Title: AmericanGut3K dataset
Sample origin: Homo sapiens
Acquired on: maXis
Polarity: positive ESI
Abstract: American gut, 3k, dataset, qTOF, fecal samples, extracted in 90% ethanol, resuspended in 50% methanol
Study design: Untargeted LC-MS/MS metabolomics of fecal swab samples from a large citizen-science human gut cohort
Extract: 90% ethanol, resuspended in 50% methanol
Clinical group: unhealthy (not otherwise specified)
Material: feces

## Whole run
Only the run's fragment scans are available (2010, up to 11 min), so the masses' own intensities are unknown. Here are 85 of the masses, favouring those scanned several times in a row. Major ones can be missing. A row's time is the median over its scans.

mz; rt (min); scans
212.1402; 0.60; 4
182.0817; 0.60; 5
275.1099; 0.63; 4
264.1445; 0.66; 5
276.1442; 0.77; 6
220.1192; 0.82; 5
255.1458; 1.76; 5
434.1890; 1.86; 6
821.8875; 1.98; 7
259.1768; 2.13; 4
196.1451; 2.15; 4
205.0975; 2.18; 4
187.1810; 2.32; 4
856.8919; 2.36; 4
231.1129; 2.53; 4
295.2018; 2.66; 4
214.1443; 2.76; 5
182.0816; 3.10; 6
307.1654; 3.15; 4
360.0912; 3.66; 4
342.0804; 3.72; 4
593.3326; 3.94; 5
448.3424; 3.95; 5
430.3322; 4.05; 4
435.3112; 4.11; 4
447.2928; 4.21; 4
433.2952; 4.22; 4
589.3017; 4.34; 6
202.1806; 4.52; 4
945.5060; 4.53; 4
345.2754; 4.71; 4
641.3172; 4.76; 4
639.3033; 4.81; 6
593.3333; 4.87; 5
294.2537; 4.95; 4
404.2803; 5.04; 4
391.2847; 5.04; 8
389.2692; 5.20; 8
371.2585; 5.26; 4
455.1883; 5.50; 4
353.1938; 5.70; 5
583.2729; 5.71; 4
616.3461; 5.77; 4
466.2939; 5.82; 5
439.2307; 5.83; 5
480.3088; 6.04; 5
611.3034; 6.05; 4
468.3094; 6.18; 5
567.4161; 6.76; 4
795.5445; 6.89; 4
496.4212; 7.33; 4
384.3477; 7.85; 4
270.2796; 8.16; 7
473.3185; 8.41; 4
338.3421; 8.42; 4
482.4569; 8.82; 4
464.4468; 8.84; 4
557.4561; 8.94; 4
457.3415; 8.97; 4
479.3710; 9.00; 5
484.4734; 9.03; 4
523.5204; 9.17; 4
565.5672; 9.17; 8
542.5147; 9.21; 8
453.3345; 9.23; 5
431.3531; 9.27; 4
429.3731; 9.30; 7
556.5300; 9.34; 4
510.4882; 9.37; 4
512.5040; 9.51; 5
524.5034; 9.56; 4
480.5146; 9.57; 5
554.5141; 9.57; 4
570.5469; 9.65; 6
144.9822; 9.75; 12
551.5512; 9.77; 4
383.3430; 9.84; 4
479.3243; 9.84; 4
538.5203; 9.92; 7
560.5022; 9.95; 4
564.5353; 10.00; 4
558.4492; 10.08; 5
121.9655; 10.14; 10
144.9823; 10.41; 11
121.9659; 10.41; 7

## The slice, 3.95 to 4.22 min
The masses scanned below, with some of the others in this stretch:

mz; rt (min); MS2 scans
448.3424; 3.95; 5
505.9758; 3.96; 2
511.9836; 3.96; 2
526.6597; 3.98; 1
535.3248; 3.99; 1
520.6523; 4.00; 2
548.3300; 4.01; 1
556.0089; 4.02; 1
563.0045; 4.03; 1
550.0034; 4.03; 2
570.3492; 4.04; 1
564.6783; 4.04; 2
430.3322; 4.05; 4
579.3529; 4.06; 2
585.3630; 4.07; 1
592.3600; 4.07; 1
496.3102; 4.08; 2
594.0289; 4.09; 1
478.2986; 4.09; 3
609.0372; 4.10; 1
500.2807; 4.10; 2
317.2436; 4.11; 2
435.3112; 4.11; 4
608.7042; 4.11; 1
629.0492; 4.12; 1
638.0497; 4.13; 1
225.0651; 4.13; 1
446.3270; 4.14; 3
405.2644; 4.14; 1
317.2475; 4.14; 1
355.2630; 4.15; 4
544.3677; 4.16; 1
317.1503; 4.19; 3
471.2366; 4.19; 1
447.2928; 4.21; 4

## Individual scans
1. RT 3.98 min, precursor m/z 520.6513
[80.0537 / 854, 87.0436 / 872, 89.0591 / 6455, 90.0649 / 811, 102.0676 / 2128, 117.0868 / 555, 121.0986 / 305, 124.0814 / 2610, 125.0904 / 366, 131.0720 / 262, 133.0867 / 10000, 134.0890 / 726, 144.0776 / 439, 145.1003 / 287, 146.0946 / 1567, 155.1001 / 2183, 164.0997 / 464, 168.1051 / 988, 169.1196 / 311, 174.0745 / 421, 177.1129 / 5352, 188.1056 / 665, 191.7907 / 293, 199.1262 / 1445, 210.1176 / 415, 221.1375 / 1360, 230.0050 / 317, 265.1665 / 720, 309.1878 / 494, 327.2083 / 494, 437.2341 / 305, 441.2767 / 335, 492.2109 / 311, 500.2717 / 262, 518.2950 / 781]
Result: Small ions: 89.0591 C4H9O2+, 87.0436 C4H7O2+. No formula scored well. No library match.

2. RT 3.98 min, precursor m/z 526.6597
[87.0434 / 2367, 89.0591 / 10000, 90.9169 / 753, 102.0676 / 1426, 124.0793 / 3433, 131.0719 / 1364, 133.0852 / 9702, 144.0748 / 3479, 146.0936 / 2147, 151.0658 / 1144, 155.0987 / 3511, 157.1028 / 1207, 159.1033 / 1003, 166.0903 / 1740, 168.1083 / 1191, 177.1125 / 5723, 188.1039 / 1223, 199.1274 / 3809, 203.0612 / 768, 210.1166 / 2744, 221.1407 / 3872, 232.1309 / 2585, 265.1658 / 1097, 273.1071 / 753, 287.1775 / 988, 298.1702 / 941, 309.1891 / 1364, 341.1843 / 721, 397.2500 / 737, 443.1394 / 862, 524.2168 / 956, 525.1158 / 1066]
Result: Small ions: 89.0591 C4H9O2+, 87.0434 C4H7O2+. No formula scored well. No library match.

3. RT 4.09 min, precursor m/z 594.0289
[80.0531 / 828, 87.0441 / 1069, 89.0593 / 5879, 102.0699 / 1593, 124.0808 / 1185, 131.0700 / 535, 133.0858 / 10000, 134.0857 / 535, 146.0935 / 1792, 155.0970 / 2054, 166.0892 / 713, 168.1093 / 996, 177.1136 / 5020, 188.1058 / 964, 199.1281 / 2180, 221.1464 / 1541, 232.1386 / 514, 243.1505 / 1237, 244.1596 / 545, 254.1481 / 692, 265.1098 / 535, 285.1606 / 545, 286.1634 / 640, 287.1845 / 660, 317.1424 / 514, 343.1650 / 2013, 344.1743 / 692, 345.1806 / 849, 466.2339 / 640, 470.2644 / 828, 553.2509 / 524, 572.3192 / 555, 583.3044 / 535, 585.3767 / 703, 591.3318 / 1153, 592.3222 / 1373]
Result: Small ions: 133.0858 C6H13O3+, 131.0700 C6H11O3+, 89.0593 C4H9O2+, 87.0441 C4H7O2+. No formula scored well. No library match.

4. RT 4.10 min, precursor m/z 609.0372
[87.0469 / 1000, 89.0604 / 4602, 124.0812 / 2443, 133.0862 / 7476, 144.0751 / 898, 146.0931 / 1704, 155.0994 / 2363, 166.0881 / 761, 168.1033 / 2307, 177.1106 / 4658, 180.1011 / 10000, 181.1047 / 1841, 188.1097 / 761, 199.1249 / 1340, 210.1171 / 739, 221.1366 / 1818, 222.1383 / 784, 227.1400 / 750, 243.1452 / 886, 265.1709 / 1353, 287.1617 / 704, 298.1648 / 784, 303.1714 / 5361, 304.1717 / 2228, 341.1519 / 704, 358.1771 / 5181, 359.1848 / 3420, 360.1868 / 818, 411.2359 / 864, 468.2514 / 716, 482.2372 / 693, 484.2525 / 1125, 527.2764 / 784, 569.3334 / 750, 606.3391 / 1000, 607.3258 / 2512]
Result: Small ions: 133.0862 C6H13O3+. No formula scored well. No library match.

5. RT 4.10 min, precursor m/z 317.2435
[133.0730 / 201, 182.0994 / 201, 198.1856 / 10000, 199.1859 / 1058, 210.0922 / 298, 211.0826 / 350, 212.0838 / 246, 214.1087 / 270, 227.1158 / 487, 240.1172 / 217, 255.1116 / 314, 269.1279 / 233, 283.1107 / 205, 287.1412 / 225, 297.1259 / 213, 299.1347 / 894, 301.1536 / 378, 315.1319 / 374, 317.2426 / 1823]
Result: Tentatively 2-[2-(decanoylamino)ethyl-(2-hydroxyethyl)amino]acetic acid, CCCCCCCCCC(=O)NCCN(CCO)CC(=O)O (C16H32N2O4, [M+H]+). This scan alone may not settle the call.
Structure candidates for C16H32N2O4 [M+H]+, most likely first: 68% 2-[2-(decanoylamino)ethyl-(2-hydroxyethyl)amino]acetic acid, CCCCCCCCCC(=O)NCCN(CCO)CC(=O)O; 32% other
Peak formulas, by exact mass: m/z 198.1856 C12H24NO+ loss of C4H9NO3; m/z 317.2426 precursor

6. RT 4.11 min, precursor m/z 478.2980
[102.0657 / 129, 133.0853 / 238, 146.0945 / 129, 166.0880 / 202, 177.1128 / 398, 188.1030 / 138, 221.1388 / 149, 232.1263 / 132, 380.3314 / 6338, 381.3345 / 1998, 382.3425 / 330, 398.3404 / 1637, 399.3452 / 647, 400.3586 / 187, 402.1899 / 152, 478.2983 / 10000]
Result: Ion formula probably C27H44NO4S+. Likely class: Steroids and steroid derivatives.
Peak formulas, by exact mass: m/z 380.3314 C27H42N+ loss of H2O4S; m/z 398.3404 C27H44NO+ loss of SO3; m/z 478.2983 precursor

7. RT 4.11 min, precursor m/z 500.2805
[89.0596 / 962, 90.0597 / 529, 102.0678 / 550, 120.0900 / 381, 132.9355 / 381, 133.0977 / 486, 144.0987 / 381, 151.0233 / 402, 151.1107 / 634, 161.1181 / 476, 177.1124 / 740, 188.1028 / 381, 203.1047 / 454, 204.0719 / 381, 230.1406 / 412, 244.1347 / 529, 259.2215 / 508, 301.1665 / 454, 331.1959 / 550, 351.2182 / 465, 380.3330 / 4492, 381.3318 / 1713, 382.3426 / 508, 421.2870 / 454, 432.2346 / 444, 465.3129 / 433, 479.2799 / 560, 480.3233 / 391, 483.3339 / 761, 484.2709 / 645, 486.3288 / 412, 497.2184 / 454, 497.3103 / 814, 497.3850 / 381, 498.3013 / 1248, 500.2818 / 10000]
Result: Ion formula probably C27H43NNaO4S+. Another ion of the same compound would help confirm this.

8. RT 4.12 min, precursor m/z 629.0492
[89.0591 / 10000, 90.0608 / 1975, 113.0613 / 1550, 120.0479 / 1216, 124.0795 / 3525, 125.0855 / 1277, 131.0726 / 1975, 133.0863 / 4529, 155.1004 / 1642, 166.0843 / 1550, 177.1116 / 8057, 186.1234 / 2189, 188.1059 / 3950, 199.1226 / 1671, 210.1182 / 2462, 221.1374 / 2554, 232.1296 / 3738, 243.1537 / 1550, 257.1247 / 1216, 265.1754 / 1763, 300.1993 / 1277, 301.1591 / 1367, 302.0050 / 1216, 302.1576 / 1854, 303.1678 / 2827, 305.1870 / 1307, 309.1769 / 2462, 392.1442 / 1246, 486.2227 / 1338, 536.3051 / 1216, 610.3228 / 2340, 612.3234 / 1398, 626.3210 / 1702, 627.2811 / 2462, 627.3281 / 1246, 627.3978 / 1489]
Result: Small ions: 133.0863 C6H13O3+, 89.0591 C4H9O2+. No formula scored well. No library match.

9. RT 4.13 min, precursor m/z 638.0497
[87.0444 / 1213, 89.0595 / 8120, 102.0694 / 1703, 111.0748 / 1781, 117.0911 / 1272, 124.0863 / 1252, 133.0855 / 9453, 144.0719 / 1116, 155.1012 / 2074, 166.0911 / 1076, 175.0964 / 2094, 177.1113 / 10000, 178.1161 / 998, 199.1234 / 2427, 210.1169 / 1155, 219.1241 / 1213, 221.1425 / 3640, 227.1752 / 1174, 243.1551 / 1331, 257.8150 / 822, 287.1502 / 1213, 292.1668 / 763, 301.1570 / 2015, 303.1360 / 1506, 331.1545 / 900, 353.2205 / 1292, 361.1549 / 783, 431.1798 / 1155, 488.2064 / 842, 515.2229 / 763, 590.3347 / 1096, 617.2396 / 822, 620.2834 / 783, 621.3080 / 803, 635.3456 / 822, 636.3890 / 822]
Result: Small ions: 124.0863 C6H10N3+, 117.0911 C6H13O2+, 89.0595 C4H9O2+, 87.0444 C4H7O2+. No formula scored well. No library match.

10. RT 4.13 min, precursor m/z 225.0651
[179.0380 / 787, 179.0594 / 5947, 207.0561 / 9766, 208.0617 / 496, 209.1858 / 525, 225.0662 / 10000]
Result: Tentatively phenazine-1-carboxylic acid, O=C(O)c1cccc2nc3ccccc3nc12 (C13H8N2O2, [M+H]+). This scan alone may not settle the call.
Structure candidates for C13H8N2O2 [M+H]+, most likely first: 65% phenazine-1-carboxylic acid, O=C(O)c1cccc2nc3ccccc3nc12; 35% other
Peak formulas, by exact mass: m/z 179.0594 C12H7N2+ loss of CH2O2; m/z 207.0561 C13H7N2O+ loss of H2O; m/z 225.0662 precursor

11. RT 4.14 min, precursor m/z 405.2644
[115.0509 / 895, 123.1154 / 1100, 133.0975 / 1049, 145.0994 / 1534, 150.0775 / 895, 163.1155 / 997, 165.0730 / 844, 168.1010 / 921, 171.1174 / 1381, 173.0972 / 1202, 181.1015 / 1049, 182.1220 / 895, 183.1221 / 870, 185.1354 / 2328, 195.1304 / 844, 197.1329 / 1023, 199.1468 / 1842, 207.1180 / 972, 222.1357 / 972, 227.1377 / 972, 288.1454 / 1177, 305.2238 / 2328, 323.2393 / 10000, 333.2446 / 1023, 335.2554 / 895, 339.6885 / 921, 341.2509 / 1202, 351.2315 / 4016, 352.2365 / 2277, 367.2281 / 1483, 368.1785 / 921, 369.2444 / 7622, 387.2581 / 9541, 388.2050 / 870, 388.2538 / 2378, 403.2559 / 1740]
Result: Composition C24H37O5+; not identified further.

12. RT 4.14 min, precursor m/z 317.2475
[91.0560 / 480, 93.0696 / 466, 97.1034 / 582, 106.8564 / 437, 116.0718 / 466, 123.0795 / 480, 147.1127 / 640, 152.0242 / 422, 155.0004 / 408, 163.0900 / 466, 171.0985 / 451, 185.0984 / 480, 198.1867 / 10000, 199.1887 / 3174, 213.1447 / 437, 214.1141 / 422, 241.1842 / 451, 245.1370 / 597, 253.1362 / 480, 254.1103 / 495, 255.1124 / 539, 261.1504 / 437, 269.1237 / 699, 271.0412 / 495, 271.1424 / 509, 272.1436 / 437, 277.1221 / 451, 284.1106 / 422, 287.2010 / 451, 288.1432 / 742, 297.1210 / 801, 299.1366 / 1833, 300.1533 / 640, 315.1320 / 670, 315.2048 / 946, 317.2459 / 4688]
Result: Composition C21H33O2+; not identified further. This scan alone may not settle the call. Much of the strong signal is not assigned to this ion.

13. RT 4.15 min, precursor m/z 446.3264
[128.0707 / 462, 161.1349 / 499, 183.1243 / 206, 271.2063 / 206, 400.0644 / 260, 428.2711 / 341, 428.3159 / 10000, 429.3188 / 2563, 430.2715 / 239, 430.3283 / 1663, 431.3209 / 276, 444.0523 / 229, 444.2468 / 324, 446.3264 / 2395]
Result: Composition C27H44NO4+; not identified further. This scan alone may not settle the call.
Peak formulas, by exact mass: m/z 128.0707 C6H10NO2+; m/z 428.3159 C27H42NO3+ loss of H2O; m/z 446.3264 precursor

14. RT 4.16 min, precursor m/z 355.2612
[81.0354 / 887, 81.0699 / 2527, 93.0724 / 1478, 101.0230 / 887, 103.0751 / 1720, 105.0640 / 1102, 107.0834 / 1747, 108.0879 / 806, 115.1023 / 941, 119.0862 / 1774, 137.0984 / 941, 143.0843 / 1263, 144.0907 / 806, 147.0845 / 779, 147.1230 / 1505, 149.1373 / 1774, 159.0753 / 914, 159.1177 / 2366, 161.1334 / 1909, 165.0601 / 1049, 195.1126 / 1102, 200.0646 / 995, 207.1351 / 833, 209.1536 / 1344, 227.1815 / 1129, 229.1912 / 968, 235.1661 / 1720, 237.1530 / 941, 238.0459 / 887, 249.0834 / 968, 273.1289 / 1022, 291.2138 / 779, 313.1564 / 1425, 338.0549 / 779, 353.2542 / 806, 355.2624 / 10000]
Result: Ion formula probably C22H36NaO2+.

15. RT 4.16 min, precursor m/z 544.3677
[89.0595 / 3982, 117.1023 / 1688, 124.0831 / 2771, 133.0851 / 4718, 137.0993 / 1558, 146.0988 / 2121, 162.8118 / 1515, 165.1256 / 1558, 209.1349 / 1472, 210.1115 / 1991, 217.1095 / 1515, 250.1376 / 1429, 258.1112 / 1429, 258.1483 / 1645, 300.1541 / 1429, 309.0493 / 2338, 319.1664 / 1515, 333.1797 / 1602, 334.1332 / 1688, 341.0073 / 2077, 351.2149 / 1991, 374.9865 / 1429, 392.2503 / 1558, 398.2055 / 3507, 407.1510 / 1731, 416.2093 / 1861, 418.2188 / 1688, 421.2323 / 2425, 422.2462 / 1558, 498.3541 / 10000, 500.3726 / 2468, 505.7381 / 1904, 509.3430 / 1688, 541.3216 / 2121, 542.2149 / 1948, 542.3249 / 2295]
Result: Small ions: 117.1023 C5H13N2O+, 89.0595 C4H9O2+. No formula scored well. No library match.

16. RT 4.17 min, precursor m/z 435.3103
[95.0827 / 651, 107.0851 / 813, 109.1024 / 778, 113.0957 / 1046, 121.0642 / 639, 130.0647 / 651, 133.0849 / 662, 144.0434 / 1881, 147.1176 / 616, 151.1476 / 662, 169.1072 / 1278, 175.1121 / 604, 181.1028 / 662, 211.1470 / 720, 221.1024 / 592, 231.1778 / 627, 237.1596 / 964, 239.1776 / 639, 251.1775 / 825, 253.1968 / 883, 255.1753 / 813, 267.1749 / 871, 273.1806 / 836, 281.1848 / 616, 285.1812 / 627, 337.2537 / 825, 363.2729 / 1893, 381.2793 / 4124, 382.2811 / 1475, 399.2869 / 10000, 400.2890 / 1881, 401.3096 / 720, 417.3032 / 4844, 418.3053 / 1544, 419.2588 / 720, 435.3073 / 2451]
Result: Composition C26H43O5+; not identified further.

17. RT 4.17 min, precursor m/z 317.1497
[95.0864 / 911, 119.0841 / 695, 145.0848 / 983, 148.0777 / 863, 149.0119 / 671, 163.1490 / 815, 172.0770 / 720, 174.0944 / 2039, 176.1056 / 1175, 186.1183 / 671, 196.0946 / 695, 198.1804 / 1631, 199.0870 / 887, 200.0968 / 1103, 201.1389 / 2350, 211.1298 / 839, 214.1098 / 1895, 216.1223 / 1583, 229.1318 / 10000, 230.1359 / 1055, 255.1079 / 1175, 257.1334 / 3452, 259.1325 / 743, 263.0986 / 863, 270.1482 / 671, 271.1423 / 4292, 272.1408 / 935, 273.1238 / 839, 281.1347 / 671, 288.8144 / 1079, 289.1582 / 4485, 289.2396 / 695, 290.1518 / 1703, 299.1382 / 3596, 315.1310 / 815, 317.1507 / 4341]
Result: Ion C17H21N2O4+, likely [M+H]+ of C17H20N2O4; structure open.

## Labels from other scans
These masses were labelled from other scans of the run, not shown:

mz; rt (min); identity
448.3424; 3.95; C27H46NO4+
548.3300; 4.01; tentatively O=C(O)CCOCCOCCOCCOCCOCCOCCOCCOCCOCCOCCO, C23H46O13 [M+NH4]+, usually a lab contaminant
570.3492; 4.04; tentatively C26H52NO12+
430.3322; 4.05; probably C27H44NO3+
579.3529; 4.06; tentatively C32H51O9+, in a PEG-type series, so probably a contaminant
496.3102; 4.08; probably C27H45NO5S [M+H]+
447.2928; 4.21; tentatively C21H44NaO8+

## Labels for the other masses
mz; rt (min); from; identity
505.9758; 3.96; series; probably a PEG-type polymer or detergent, one of a series with steps of C2H4O
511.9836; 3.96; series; probably a PEG-type polymer or detergent, one of a series with steps of C2H4O
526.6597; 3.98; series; probably a PEG-type polymer or detergent, one of a series with steps of C2H4O
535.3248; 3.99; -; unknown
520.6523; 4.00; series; probably a PEG-type polymer or detergent, one of a series with steps of C2H4O
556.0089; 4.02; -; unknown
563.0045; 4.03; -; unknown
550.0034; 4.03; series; probably a PEG-type polymer or detergent, one of a series with steps of C2H4O
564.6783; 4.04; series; probably a PEG-type polymer or detergent, one of a series with steps of C2H4O
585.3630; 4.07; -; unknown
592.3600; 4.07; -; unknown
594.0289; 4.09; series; probably a PEG-type polymer or detergent, one of a series with steps of C2H4O
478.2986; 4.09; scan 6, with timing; probably [M+H-H2O]+ of the molecule that gives 496.3102 (C27H45NO5S)
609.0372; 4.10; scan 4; unknown
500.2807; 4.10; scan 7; tentatively C27H43NNaO4S+
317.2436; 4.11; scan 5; tentatively 2-[2-(decanoylamino)ethyl-(2-hydroxyethyl)amino]acetic acid, C16H32N2O4 [M+H]+, usually a lab contaminant
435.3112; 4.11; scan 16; probably C26H43O5+
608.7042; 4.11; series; probably a PEG-type polymer or detergent, one of a series with steps of C2H4O
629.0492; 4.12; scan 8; unknown
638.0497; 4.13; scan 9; unknown
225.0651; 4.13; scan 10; tentatively phenazine-1-carboxylic acid, C13H8N2O2 [M+H]+
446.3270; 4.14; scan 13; probably C27H44NO4+
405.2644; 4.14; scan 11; probably C24H37O5+
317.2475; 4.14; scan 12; probably C21H33O2+ (the spectrum may be mixed)
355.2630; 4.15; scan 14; tentatively C22H36NaO2+
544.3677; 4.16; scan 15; unknown
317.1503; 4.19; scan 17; probably C17H20N2O4 [M+H]+
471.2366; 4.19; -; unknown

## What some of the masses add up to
- At 4.08 min, 2 masses probably come from one molecule, C27H45NO5S: 496.3102 [M+H]+ and 478.2986 [M+H-H2O]+.